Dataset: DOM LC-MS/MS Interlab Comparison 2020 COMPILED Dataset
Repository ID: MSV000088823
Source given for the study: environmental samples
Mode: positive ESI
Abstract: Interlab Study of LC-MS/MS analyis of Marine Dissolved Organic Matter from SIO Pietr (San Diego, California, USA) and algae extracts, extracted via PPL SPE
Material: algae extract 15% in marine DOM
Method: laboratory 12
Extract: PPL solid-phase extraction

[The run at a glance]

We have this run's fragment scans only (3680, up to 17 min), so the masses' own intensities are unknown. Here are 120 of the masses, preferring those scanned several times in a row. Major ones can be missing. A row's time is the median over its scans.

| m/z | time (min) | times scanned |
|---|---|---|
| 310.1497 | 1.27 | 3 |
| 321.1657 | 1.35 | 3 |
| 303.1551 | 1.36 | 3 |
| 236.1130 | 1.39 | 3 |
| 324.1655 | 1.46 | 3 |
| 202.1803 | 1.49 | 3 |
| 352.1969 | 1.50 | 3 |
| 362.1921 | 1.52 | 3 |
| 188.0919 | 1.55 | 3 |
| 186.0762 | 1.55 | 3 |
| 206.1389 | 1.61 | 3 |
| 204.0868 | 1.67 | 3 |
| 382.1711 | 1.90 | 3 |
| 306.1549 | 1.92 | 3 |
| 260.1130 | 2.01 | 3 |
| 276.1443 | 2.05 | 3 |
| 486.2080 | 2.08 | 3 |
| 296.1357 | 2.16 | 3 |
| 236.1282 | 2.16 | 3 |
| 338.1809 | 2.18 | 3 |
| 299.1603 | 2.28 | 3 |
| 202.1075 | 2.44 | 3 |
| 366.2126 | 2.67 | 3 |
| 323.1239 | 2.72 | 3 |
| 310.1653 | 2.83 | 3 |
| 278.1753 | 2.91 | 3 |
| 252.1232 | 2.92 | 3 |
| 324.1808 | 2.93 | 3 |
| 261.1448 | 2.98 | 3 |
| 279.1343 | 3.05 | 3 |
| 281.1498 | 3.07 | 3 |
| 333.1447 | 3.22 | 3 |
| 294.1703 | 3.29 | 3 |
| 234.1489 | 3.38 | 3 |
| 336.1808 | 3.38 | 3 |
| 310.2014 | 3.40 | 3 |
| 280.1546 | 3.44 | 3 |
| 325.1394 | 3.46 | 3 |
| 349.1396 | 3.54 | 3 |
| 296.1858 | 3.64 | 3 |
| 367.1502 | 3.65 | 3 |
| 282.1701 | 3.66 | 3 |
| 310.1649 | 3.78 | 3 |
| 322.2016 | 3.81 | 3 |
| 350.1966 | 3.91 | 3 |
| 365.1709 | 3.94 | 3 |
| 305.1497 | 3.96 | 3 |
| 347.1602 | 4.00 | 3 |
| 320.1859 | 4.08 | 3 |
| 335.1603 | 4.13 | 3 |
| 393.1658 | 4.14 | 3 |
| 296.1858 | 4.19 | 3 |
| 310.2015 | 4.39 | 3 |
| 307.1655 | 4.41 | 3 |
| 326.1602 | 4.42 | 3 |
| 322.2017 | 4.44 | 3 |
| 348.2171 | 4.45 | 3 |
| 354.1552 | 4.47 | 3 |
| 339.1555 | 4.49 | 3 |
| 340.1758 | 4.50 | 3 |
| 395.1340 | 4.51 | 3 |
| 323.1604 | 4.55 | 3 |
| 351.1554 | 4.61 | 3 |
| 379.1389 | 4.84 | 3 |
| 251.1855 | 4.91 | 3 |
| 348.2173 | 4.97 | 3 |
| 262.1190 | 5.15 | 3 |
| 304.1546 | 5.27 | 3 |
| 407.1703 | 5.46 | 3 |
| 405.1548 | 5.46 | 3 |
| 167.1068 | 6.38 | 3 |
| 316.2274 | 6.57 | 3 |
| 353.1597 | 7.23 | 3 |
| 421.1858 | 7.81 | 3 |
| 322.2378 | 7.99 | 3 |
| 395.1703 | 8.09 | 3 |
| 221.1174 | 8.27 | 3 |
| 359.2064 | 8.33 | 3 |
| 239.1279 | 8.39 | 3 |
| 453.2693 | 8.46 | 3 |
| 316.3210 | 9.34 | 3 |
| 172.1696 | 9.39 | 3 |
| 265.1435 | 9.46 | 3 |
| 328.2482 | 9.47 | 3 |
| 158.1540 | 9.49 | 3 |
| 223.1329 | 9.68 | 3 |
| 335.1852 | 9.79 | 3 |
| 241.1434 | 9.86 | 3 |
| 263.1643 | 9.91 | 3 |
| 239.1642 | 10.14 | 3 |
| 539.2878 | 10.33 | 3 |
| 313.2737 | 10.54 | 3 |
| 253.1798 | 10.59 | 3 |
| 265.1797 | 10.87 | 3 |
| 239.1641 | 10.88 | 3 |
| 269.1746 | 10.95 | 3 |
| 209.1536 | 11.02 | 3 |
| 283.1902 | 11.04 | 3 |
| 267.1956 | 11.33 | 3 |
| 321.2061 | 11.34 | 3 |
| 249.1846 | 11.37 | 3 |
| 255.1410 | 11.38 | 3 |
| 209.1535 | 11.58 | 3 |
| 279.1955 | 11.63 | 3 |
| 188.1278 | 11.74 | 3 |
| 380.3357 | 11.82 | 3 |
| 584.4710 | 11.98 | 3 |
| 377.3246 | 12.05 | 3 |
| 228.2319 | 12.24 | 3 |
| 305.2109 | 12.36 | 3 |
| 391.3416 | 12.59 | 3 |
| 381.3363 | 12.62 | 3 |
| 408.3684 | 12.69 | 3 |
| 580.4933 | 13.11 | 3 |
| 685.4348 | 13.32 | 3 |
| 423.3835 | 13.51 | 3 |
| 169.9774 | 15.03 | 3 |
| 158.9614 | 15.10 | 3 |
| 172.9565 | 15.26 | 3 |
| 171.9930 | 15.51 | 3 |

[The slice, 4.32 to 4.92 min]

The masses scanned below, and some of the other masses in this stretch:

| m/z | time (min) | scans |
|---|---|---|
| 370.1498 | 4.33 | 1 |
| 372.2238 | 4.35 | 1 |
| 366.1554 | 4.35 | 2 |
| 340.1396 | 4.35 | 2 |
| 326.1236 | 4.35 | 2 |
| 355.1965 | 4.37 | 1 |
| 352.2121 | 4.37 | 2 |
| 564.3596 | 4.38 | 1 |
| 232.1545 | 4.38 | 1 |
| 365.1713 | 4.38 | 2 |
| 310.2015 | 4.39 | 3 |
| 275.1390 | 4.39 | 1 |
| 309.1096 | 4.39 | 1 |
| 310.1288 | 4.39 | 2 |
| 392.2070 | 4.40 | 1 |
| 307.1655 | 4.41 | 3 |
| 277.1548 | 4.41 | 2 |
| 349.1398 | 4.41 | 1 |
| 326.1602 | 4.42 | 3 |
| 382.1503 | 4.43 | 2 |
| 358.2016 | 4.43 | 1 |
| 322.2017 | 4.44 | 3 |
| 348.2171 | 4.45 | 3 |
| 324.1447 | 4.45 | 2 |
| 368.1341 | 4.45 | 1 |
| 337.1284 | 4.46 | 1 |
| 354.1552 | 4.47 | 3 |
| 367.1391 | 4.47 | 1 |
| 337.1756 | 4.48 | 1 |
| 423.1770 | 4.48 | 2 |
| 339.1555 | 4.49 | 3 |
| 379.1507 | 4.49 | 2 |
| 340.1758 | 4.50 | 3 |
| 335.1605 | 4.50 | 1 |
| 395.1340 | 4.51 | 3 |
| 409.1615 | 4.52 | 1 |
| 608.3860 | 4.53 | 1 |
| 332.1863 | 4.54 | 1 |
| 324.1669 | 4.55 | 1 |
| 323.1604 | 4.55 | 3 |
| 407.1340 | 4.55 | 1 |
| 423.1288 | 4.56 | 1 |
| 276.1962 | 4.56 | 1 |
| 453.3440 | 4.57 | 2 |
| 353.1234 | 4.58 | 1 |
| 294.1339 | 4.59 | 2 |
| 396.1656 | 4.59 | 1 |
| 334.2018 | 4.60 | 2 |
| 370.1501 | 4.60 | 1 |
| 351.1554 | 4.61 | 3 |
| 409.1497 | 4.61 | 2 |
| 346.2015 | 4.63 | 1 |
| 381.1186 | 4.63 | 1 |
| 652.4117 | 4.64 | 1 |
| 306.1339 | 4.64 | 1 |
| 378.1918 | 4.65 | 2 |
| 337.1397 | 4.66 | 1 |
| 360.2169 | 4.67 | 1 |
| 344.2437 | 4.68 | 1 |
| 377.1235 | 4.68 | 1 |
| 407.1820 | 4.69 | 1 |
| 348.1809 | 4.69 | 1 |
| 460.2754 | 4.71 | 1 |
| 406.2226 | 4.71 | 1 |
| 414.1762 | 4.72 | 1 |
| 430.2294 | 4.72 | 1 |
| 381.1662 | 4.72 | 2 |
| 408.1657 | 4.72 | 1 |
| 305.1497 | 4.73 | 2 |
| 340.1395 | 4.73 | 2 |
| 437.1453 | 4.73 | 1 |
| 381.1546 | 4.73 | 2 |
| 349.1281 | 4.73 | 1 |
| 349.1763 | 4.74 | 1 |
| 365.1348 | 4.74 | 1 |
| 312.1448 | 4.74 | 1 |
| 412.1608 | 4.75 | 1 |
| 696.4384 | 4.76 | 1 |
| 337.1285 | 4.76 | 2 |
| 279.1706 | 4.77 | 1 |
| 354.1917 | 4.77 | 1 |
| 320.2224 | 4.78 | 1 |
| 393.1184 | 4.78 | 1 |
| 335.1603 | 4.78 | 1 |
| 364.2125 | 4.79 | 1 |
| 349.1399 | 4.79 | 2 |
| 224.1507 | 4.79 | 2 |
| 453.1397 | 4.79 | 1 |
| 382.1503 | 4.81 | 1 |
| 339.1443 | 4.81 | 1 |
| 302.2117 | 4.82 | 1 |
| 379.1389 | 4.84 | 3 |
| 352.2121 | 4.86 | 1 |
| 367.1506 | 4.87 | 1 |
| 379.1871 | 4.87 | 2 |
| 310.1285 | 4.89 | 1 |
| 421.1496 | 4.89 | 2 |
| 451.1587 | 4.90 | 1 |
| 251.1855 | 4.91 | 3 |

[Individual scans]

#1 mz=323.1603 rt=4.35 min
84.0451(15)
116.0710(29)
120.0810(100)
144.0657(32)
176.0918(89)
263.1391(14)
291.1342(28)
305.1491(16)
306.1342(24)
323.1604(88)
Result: [M+H]+ of C16H22N2O5; a weak lead is COC(=O)CCC(NC(=O)C(N)Cc1ccccc1)C(=O)OC or something close to it. Confidence 0.52. Class: Carboxylic acids and derivatives.
Assigned peaks: 84.0451 = C4H6NO+; 116.0710 = C5H10NO2+; 120.0810 = C8H10N+; 144.0657 = C6H10NO3+; 176.0918 = C7H14NO4+; 263.1391 = C14H19N2O3+ (C2H4O2 lost); 291.1342 = C15H19N2O4+ (CH4O lost); 306.1342 = C16H20NO5+ (NH3 lost); 323.1604 = C16H23N2O5+ precursor
Structure candidates for C16H22N2O5 [M+H]+, most likely first: COC(=O)CCC(NC(=O)C(N)Cc1ccccc1)C(=O)OC: 0.49; something else: 0.51

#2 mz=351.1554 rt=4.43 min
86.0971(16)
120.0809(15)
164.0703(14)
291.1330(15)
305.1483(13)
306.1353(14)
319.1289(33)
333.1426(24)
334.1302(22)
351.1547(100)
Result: Best ion formula, uncertain: C17H23N2O6+. Confidence 0.67.
Assigned peaks: 86.0971 = C5H12N+; 120.0809 = C8H10N+; 164.0703 = C9H10NO2+; 306.1353 = C16H20NO5+ (CH3NO lost); 319.1289 = C16H19N2O5+ (CH4O lost); 334.1302 = C17H20NO6+ (NH3 lost); 351.1547 = C17H23N2O6+ precursor

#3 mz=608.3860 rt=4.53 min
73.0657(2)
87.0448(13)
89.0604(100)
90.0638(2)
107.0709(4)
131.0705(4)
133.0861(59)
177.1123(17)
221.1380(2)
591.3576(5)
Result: [M+NH4]+ of C26H54O14. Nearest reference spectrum HO-PEG13-OH, OCCOCCOCCOCCOCCOCCOCCOCCOCCOCCOCCOCCOCCO; the fit is partial, so an isomer is as likely.
Assigned peaks: 73.0657 = C4H9O+; 87.0448 = C4H7O2+; 89.0604 = C4H9O2+; 177.1123 = C8H17O4+

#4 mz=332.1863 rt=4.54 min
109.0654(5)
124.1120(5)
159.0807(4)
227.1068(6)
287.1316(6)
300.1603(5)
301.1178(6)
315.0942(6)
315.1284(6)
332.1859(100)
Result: Best ion formula, uncertain: C19H26NO4+. Confidence 0.72.
Assigned peaks: 109.0654 = C7H9O+; 159.0807 = C11H11O+; 227.1068 = C15H15O2+; 300.1603 = C18H22NO3+ (CH4O lost); 332.1859 = C19H26NO4+ precursor

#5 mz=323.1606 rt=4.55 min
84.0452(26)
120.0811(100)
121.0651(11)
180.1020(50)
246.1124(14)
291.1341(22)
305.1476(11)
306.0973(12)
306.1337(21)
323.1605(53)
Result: Ion C16H23N2O5+, likely [M+H]+ of C16H22N2O5; structure open. Confidence 0.92. Class: Carboxylic acids and derivatives.
Assigned peaks: 84.0452 = C4H6NO+; 120.0811 = C8H10N+; 121.0651 = C8H9O+; 180.1020 = C10H14NO2+; 246.1124 = C14H16NO3+ (C2H7NO2 lost); 291.1341 = C15H19N2O4+ (CH4O lost); 306.1337 = C16H20NO5+ (NH3 lost); 323.1605 = C16H23N2O5+ precursor
Structure candidates for C16H22N2O5 [M+H]+, most likely first: COC(=O)C(N)CCC(=O)NC(Cc1ccccc1)C(=O)OC (in silico): 0.19; something else: 0.81

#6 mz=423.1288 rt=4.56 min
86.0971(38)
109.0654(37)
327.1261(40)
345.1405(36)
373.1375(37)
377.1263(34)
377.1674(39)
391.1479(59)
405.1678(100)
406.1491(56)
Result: Low-mass fragments fit 109.0654 C7H9O+, 86.0971 C5H12N+. No confident formula. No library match.

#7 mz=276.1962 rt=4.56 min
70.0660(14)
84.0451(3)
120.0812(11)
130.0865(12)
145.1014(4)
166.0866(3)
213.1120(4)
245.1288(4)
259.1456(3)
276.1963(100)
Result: Ion formula C17H26NO2+; adduct and structure open. Confidence 0.99.
Assigned peaks: 70.0660 = C4H8N+; 84.0451 = C4H6NO+; 120.0812 = C8H10N+; 130.0865 = C6H12NO2+; 145.1014 = C11H13+; 166.0866 = C9H12NO2+; 276.1963 = C17H26NO2+ precursor

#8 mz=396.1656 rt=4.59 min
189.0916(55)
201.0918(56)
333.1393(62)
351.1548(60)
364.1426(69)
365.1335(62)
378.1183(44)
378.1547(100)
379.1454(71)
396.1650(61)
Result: Ion formula C19H26NO8+; adduct and structure open. Confidence 1.00.
Assigned peaks: 189.0916 = C12H13O2+; 201.0918 = C13H13O2+; 378.1547 = C19H24NO7+ (H2O lost); 396.1650 = C19H26NO8+ precursor

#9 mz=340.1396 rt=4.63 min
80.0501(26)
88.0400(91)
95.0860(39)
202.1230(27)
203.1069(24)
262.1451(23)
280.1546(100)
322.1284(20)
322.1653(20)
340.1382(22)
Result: Ion formula C16H22NO7+; adduct and structure open. Confidence 0.99.
Assigned peaks: 80.0501 = C5H6N+; 88.0400 = C3H6NO2+; 95.0860 = C7H11+; 202.1230 = C13H16NO+; 203.1069 = C13H15O2+; 262.1451 = C15H20NO3+ (CH2O4 lost); 322.1284 = C16H20NO6+ (H2O lost); 340.1382 = C16H22NO7+ precursor

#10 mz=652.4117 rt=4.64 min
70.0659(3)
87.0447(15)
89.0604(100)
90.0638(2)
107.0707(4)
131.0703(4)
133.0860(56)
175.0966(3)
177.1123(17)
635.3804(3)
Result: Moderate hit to HO-PEG14-OH, C(COCCOCCOCCOCCOCCOCCOCCOCCOCCOCCOCCO)OCCOCCO; C28H58O15 as [M+NH4]+. The formula is firmer than the structure.
Assigned peaks: 87.0447 = C4H7O2+; 89.0604 = C4H9O2+; 131.0703 = C6H11O3+; 175.0966 = C8H15O4+; 177.1123 = C8H17O4+

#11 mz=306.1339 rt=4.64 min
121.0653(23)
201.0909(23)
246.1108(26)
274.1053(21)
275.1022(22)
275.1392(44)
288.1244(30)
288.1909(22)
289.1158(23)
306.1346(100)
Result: Best ion formula, uncertain: C16H20NO5+. Confidence 0.82.
Assigned peaks: 121.0653 = C8H9O+; 201.0909 = C13H13O2+; 288.1244 = C16H18NO4+ (H2O lost); 306.1346 = C16H20NO5+ precursor

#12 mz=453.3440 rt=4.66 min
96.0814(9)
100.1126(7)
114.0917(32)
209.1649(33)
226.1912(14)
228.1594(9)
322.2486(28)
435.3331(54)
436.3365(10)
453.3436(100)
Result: Ion formula C24H45N4O4+; adduct and structure open. Confidence 0.99. Class: Lactams.
Assigned peaks: 96.0814 = C6H10N+; 100.1126 = C6H14N+; 114.0917 = C6H12NO+; 209.1649 = C12H21N2O+; 226.1912 = C12H24N3O+; 228.1594 = C12H22NO3+; 435.3331 = C24H43N4O3+ (H2O lost); 453.3436 = C24H45N4O4+ precursor

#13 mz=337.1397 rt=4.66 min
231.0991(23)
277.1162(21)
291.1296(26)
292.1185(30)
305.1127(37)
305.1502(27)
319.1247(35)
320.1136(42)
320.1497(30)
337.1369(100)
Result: Ion formula C16H21N2O6+; adduct and structure open. A better scan would help confirm this. Confidence 0.97.
Assigned peaks: 231.0991 = C9H15N2O5+; 292.1185 = C15H18NO5+ (CH3NO lost); 320.1136 = C16H18NO6+ (NH3 lost); 337.1369 = C16H21N2O6+ precursor

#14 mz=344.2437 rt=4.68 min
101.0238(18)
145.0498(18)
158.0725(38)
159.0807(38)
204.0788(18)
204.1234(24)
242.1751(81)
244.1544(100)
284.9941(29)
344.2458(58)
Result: Best ion formula, uncertain: C18H34NO5+. Confidence 0.75.
Assigned peaks: 101.0238 = C4H5O3+; 145.0498 = C6H9O4+; 158.0725 = C11H10O+•; 159.0807 = C11H11O+; 204.1234 = C9H18NO4+; 242.1751 = C13H24NO3+; 244.1544 = C12H22NO4+; 344.2458 = C18H34NO5+ precursor

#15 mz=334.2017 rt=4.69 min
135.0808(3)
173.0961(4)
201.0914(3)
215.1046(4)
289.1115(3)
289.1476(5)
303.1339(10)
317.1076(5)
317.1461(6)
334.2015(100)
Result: Best ion formula, uncertain: C19H28NO4+. Confidence 0.81.
Assigned peaks: 135.0808 = C9H11O+; 173.0961 = C12H13O+; 201.0914 = C13H13O2+; 334.2015 = C19H28NO4+ precursor

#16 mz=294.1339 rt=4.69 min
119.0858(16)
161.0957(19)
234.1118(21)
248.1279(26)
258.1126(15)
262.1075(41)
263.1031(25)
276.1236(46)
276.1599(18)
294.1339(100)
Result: Ion C15H20NO5+, likely [M+H]+ of C15H19NO5; structure open. Confidence 0.91.
Assigned peaks: 119.0858 = C9H11+; 161.0957 = C11H13O+; 248.1279 = C14H18NO3+ (CH2O2 lost); 258.1126 = C15H16NO3+ (2 H2O lost); 262.1075 = C14H16NO4+ (CH4O lost); 276.1236 = C15H18NO4+ (H2O lost); 294.1339 = C15H20NO5+ precursor

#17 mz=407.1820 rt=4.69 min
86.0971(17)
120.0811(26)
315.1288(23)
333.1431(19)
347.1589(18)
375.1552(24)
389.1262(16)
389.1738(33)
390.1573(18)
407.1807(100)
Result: Best ion formula, uncertain: C20H27N2O7+. This ion alone may not settle the call. Confidence 0.73.
Assigned peaks: 86.0971 = C5H12N+; 120.0811 = C8H10N+; 375.1552 = C19H23N2O6+ (CH4O lost); 390.1573 = C20H24NO7+ (NH3 lost); 407.1807 = C20H27N2O7+ precursor

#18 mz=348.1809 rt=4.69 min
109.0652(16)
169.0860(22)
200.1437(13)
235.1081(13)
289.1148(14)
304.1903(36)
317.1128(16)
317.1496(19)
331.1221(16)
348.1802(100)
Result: Best ion formula, uncertain: C19H26NO5+. Confidence 0.80.
Assigned peaks: 109.0652 = C7H9O+; 169.0860 = C9H13O3+; 200.1437 = C14H18N+; 348.1802 = C19H26NO5+ precursor

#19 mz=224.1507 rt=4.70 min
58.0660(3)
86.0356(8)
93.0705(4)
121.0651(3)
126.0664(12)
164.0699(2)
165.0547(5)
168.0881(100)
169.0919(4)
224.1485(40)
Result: Ion C10H18N5O+, likely [M+H]+ of C10H17N5O; structure open. Confidence 0.96. Class: Triazines.
Assigned peaks: 126.0664 = C5H8N3O+ (C5H10N2 lost); 168.0881 = C6H10N5O+ (C4H8 lost)
Structure candidates for C10H17N5O [M+H]+, most likely first: CC(C)(C)Nc1nc(NC2CC2)nc(=O)[nH]1: 0.49; C=CCOc1nc(N)nc(NC(C)(C)C)n1 (in silico): 0.04; something else: 0.47

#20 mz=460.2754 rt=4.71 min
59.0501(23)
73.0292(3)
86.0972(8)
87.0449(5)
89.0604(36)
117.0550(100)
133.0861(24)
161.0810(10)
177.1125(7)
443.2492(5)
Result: Likely COC(=O)COCCOCCOCCOCCOCCOCCOCCOCCO (C19H38O11, [M+NH4]+). Confidence 0.71. Class: Carboxylic acids and derivatives.
Assigned peaks: 59.0501 = C3H7O+; 87.0449 = C4H7O2+; 89.0604 = C4H9O2+ from *CCOCCO; 117.0550 = C5H9O3+; 161.0810 = C7H13O4+; 177.1125 = C8H17O4+ from *CCOCCOCCOCCO; 443.2492 = C19H39O11+ (NH3 lost)
Structure candidates for C19H38O11 [M+NH4]+, most likely first: COC(=O)COCCOCCOCCOCCOCCOCCOCCOCCO: 0.71; O=C(O)CCOCCOCCOCCOCCOCCOCCOCCOCCO: 0.05; something else: 0.24

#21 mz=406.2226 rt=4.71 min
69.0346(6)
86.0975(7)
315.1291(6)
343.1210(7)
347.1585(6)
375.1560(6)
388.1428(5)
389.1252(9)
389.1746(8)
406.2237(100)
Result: Ion formula C22H32NO6+; adduct and structure open.

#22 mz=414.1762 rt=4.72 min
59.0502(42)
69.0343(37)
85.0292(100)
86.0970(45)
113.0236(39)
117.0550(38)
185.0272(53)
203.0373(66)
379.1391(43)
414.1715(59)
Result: Ion formula C19H28NO9+; adduct and structure open. Confidence 0.99.
Assigned peaks: 59.0502 = C3H7O+; 69.0343 = C4H5O+; 85.0292 = C4H5O2+; 113.0236 = C5H5O3+; 117.0550 = C5H9O3+; 379.1391 = C19H23O8+ (H2O + NH3 lost)

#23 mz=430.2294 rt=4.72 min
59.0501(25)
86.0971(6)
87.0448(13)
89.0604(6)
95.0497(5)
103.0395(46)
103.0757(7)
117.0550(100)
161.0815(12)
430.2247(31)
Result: [M+NH4]+ of C17H32O11; best candidate, uncertain: COC(=O)COCCOCCOCCOCCOCCOCCOCC(=O)O. Confidence 0.52.
Assigned peaks: 59.0501 = C3H7O+; 87.0448 = C4H7O2+; 89.0604 = C4H9O2+; 95.0497 = C6H7O+; 103.0395 = C4H7O3+; 103.0757 = C5H11O2+; 117.0550 = C5H9O3+; 161.0815 = C7H13O4+; 430.2247 = C17H36NO11+ precursor
Structure candidates for C17H32O11 [M+NH4]+, most likely first: COC(=O)COCCOCCOCCOCCOCCOCCOCC(=O)O: 0.52; something else: 0.48

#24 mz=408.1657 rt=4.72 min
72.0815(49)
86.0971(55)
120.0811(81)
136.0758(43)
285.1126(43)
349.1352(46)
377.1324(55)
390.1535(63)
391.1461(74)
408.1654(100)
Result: Ion formula C20H26NO8+; adduct and structure open. Confidence 0.91.
Assigned peaks: 72.0815 = C4H10N+; 86.0971 = C5H12N+; 120.0811 = C8H10N+; 136.0758 = C8H10NO+; 285.1126 = C17H17O4+; 408.1654 = C20H26NO8+ precursor

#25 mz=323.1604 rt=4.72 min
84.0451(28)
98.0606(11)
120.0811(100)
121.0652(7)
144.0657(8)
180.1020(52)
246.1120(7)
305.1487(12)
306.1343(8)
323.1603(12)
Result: Ion formula C16H23N2O5+; adduct and structure open. Confidence 1.00. Class: Carboxylic acids and derivatives.
Assigned peaks: 84.0451 = C4H6NO+; 98.0606 = C5H8NO+; 120.0811 = C8H10N+; 121.0652 = C8H9O+; 144.0657 = C6H10NO3+; 180.1020 = C10H14NO2+; 306.1343 = C16H20NO5+ (NH3 lost); 323.1603 = C16H23N2O5+ precursor

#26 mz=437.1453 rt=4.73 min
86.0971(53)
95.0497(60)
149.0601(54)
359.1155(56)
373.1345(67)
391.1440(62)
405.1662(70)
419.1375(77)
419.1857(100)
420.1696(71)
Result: Best ion formula, uncertain: C22H21N4O6+. Confidence 0.57.
Assigned peaks: 86.0971 = C5H12N+; 95.0497 = C6H7O+; 149.0601 = C9H9O2+; 359.1155 = C20H15N4O3+ (C2H6O3 lost); 419.1375 = C22H19N4O5+ (H2O lost)
Structure candidates for C22H20N4O6 [M+H]+, most likely first: COc1ccc(C(=O)Cn2c3ccccc3n3nc(CCC(=O)O)c(=O)nc23)cc1OC: 0.20; something else: 0.80

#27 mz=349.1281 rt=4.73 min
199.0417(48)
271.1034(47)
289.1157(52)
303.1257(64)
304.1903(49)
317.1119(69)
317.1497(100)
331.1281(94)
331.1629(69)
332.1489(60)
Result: Ion C18H21O7+, likely [M+H]+ of C18H20O7; structure open.

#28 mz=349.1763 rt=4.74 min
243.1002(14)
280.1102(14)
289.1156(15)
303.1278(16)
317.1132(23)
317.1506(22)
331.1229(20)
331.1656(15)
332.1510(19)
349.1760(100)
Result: Best ion formula, uncertain: C18H25N2O5+. Confidence 0.56.
Assigned peaks: 280.1102 = C18H16O3+•; 317.1506 = C17H21N2O4+ (CH4O lost); 331.1656 = C18H23N2O4+ (H2O lost); 332.1510 = C18H22NO5+ (NH3 lost); 349.1760 = C18H25N2O5+ precursor

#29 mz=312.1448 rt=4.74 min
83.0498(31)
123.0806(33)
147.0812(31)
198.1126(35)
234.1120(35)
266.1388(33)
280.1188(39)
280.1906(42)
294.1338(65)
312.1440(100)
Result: Ion formula C15H22NO6+; adduct and structure open. Confidence 0.99.
Assigned peaks: 83.0498 = C5H7O+; 147.0812 = C10H11O+; 198.1126 = C10H16NO3+; 266.1388 = C14H20NO4+ (CH2O2 lost); 280.1188 = C14H18NO5+ (CH4O lost); 294.1338 = C15H20NO5+ (H2O lost); 312.1440 = C15H22NO6+ precursor

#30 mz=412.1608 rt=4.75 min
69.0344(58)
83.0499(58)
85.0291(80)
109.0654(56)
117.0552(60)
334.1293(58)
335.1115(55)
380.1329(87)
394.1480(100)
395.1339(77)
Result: Ion formula C19H26NO9+; adduct and structure open. A better scan would help confirm this. Confidence 0.95.
Assigned peaks: 69.0344 = C4H5O+; 83.0499 = C5H7O+; 85.0291 = C4H5O2+; 109.0654 = C7H9O+; 117.0552 = C5H9O3+; 334.1293 = C17H20NO6+ (C2H6O3 lost); 395.1339 = C19H23O9+ (NH3 lost)

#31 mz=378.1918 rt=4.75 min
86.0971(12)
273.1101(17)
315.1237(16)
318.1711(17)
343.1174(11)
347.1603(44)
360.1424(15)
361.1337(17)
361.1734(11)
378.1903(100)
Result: Reads as metal adduct ion. Confidence 0.50.

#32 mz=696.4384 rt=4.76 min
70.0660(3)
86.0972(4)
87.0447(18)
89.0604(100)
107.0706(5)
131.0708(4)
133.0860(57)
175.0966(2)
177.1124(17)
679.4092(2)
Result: Likely HO-PEG15-OH, OCCOCCOCCOCCOCCOCCOCCOCCOCCOCCOCCOCCOCCOCCOCCO (C30H62O16, [M+NH4]+). Confidence 0.87. Class: Organooxygen compounds.
Assigned peaks: 87.0447 = C4H7O2+; 89.0604 = C4H9O2+ from *CCOCCO; 107.0706 = C4H11O3+ from *OCCOCCO; 177.1124 = C8H17O4+ from *CCOCCOCCOCCO
Structure candidates for C30H62O16 [M+NH4]+, most likely first: HO-PEG15-OH, OCCOCCOCCOCCOCCOCCOCCOCCOCCOCCOCCOCCOCCOCCOCCO: 0.87; something else: 0.13

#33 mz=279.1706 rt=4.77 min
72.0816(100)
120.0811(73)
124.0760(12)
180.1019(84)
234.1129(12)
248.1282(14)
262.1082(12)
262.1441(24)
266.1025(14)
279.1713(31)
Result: [M+H]+ of C15H22N2O3; a weak lead is COC(=O)C(Cc1ccccc1)NC(=O)C(N)C(C)C or something close to it. Confidence 0.64. Class: Carboxylic acids and derivatives.
Assigned peaks: 72.0816 = C4H10N+; 120.0811 = C8H10N+; 124.0760 = C7H10NO+; 180.1019 = C10H14NO2+ (C5H9NO lost); 234.1129 = C13H16NO3+ (C2H7N lost); 248.1282 = C14H18NO3+ (CH5N lost); 262.1441 = C15H20NO3+ (NH3 lost); 279.1713 = C15H23N2O3+ precursor

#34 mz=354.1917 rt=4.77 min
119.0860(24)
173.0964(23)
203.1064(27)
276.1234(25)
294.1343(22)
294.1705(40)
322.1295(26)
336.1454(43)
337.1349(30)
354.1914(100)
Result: Likely calcium adduct ion: CaC12H32N3O6+. Confidence 0.63.

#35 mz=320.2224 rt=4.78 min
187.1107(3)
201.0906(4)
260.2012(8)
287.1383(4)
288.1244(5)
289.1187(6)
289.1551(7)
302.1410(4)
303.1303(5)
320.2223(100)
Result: Best ion formula, uncertain: C19H30NO3+.

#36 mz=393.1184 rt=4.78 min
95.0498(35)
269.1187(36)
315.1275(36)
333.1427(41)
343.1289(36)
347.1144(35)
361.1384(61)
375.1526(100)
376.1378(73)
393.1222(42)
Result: Best ion formula, uncertain: C19H21O9+.

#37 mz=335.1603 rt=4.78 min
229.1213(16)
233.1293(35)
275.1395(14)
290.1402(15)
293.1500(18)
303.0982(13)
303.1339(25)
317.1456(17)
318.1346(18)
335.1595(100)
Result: Best ion formula, uncertain: C17H23N2O5+. A better scan would help confirm this. Confidence 0.65.
Assigned peaks: 233.1293 = C13H17N2O2+; 275.1395 = C15H19N2O3+ (C2H4O2 lost); 290.1402 = C16H20NO4+ (CH3NO lost); 293.1500 = C15H21N2O4+ (C2H2O lost); 303.1339 = C16H19N2O4+ (CH4O lost); 318.1346 = C17H20NO5+ (NH3 lost); 335.1595 = C17H23N2O5+ precursor

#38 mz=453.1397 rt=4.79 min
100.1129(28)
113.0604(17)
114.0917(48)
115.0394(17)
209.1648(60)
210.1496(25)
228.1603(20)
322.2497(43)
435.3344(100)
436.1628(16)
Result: Low-mass fragments fit 115.0394 C5H7O3+, 114.0917 C6H12NO+, 113.0604 C6H9O2+, 100.1129 C6H14N+. No confident formula. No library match.

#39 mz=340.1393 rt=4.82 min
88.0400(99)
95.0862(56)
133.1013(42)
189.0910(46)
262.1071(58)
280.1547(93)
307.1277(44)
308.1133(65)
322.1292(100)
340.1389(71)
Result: Ion C16H22NO7+, likely [M+H]+ of C16H21NO7; structure open. Confidence 0.96.
Assigned peaks: 88.0400 = C3H6NO2+; 95.0862 = C7H11+; 189.0910 = C12H13O2+; 308.1133 = C15H18NO6+ (CH4O lost); 322.1292 = C16H20NO6+ (H2O lost); 340.1389 = C16H22NO7+ precursor

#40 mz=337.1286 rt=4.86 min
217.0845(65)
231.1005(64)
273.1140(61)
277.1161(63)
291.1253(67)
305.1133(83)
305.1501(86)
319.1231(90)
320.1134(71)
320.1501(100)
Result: Ion formula C17H21O7+; adduct and structure open. A better scan would help confirm this.

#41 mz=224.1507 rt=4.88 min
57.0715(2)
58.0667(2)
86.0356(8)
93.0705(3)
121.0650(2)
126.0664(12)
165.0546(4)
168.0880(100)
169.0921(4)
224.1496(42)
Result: Ion C10H18N5O+, likely [M+H]+ of C10H17N5O; structure open. Confidence 0.98. Class: Triazines.
Assigned peaks: 126.0664 = C5H8N3O+ (C5H10N2 lost); 168.0880 = C6H10N5O+ (C4H8 lost); 224.1496 = C10H18N5O+ precursor
Structure candidates for C10H17N5O [M+H]+, most likely first: CC(C)(C)Nc1nc(NC2CC2)nc(=O)[nH]1: 0.49; C=CCOc1nc(N)nc(NC(C)(C)C)n1 (in silico): 0.04; something else: 0.47

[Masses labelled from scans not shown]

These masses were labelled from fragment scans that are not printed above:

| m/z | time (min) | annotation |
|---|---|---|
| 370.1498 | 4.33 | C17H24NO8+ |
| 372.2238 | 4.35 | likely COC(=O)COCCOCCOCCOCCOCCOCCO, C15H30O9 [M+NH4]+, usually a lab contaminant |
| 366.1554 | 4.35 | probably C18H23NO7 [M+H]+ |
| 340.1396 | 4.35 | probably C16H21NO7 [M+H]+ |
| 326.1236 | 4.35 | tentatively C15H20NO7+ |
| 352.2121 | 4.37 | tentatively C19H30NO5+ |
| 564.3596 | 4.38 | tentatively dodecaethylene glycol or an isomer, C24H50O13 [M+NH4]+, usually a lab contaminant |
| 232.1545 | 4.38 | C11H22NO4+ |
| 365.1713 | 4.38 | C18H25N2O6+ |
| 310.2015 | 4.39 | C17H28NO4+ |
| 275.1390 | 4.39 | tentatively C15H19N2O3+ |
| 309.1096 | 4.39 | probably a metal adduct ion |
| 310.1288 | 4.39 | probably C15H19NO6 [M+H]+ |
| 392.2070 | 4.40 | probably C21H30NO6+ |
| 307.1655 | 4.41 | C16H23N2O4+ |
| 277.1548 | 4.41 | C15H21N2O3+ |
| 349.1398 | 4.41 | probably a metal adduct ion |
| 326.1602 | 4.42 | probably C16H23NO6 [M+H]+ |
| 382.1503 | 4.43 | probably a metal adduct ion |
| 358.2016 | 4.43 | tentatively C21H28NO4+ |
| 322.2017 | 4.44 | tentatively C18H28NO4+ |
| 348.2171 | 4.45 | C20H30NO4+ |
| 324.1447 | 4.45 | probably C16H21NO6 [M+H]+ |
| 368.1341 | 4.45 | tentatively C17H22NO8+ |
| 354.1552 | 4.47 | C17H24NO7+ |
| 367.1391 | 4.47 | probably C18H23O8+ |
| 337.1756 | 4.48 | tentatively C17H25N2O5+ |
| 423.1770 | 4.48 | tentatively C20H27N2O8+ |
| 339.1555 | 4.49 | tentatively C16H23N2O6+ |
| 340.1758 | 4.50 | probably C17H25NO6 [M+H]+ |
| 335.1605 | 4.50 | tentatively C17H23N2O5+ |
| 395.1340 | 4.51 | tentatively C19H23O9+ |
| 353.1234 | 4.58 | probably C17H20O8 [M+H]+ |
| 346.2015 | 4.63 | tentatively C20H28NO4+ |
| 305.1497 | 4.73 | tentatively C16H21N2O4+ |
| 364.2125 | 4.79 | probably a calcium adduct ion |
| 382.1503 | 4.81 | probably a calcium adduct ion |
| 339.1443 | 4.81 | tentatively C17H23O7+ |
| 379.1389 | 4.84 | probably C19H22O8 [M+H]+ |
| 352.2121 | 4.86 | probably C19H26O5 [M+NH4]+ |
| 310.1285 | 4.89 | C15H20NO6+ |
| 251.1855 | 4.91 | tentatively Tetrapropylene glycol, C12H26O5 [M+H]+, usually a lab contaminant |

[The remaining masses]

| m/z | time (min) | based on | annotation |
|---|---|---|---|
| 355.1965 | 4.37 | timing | probably [M+H]+ of the molecule that gives 372.2238 (likely COC(=O)COCCOCCOCCOCCOCCOCCO), usually a lab contaminant |
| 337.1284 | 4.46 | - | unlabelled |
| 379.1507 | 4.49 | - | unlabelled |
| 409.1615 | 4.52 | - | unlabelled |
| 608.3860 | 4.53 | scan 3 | tentatively HO-PEG13-OH or an isomer, C26H54O14 [M+NH4]+, usually a lab contaminant |
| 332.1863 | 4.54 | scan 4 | tentatively C19H26NO4+ |
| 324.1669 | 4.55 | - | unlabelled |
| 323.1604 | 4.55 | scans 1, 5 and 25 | tentatively COC(=O)CCC(NC(=O)C(N)Cc1ccccc1)C(=O)OC or an isomer, C16H22N2O5 [M+H]+ |
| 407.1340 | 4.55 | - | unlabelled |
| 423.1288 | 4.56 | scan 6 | unlabelled |
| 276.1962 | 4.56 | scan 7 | C17H26NO2+ |
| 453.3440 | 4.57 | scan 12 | C24H45N4O4+ |
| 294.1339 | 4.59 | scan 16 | probably C15H19NO5 [M+H]+ |
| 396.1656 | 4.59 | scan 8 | C19H26NO8+ |
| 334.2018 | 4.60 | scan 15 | tentatively C19H28NO4+ |
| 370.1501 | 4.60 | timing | probably [M+NH4]+ of the molecule that gives 353.1234 (C17H20O8) |
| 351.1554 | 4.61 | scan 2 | tentatively C17H23N2O6+ |
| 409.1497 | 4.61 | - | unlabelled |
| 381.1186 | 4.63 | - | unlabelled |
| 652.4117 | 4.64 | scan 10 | tentatively HO-PEG14-OH or an isomer, C28H58O15 [M+NH4]+, usually a lab contaminant |
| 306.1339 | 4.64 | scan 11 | tentatively C16H20NO5+ |
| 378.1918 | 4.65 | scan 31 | probably a metal adduct ion |
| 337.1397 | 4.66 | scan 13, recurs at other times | probably C16H21N2O6+ (perhaps background, or a peak's tail) |
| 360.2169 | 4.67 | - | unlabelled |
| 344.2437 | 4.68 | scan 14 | tentatively C18H34NO5+ |
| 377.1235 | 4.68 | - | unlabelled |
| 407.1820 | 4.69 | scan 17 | tentatively C20H27N2O7+ |
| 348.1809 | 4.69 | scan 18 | tentatively C19H26NO5+ |
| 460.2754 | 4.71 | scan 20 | likely COC(=O)COCCOCCOCCOCCOCCOCCOCCOCCO, C19H38O11 [M+NH4]+, usually a lab contaminant |
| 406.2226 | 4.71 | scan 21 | probably C22H32NO6+ |
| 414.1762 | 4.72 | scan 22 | C19H28NO9+ |
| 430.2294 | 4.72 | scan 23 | tentatively COC(=O)COCCOCCOCCOCCOCCOCCOCC(=O)O, C17H32O11 [M+NH4]+, usually a lab contaminant |
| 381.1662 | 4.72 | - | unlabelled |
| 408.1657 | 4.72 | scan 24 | C20H26NO8+ |
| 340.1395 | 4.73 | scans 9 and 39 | probably C16H21NO7 [M+H]+ |
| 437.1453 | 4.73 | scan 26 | tentatively C22H21N4O6+ |
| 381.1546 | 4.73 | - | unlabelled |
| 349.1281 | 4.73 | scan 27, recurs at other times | probably C18H20O7 [M+H]+ (perhaps background, or a peak's tail) |
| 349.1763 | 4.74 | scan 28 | tentatively C18H25N2O5+ |
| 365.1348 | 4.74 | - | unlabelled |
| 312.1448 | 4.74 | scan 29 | C15H22NO6+ |
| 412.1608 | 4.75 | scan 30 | probably C19H26NO9+ |
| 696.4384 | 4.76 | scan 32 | likely HO-PEG15-OH, C30H62O16 [M+NH4]+, usually a lab contaminant |
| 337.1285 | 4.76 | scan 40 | probably C17H21O7+ |
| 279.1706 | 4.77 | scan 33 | tentatively COC(=O)C(Cc1ccccc1)NC(=O)C(N)C(C)C or an isomer, C15H22N2O3 [M+H]+ |
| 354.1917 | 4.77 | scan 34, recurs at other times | probably a calcium adduct ion (perhaps background, or a peak's tail) |
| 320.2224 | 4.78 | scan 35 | tentatively C19H30NO3+ |
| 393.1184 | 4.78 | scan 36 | tentatively C19H21O9+ |
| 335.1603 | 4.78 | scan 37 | tentatively C17H23N2O5+ |
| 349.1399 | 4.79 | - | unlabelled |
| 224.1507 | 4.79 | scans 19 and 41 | probably C10H17N5O [M+H]+ |
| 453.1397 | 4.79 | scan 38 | unlabelled |
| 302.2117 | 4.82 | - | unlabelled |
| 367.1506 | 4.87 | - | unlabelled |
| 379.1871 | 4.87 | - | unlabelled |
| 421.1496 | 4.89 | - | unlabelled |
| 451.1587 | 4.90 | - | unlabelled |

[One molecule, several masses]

- At 4.35 min, 2 masses probably come from one molecule, likely COC(=O)COCCOCCOCCOCCOCCOCCO (C15H30O9), usually a lab contaminant: 372.2238 [M+NH4]+ and 355.1965 [M+H]+.
- At 4.58 min, 2 masses probably come from one molecule, C17H20O8: 353.1234 [M+H]+ and 370.1501 [M+NH4]+.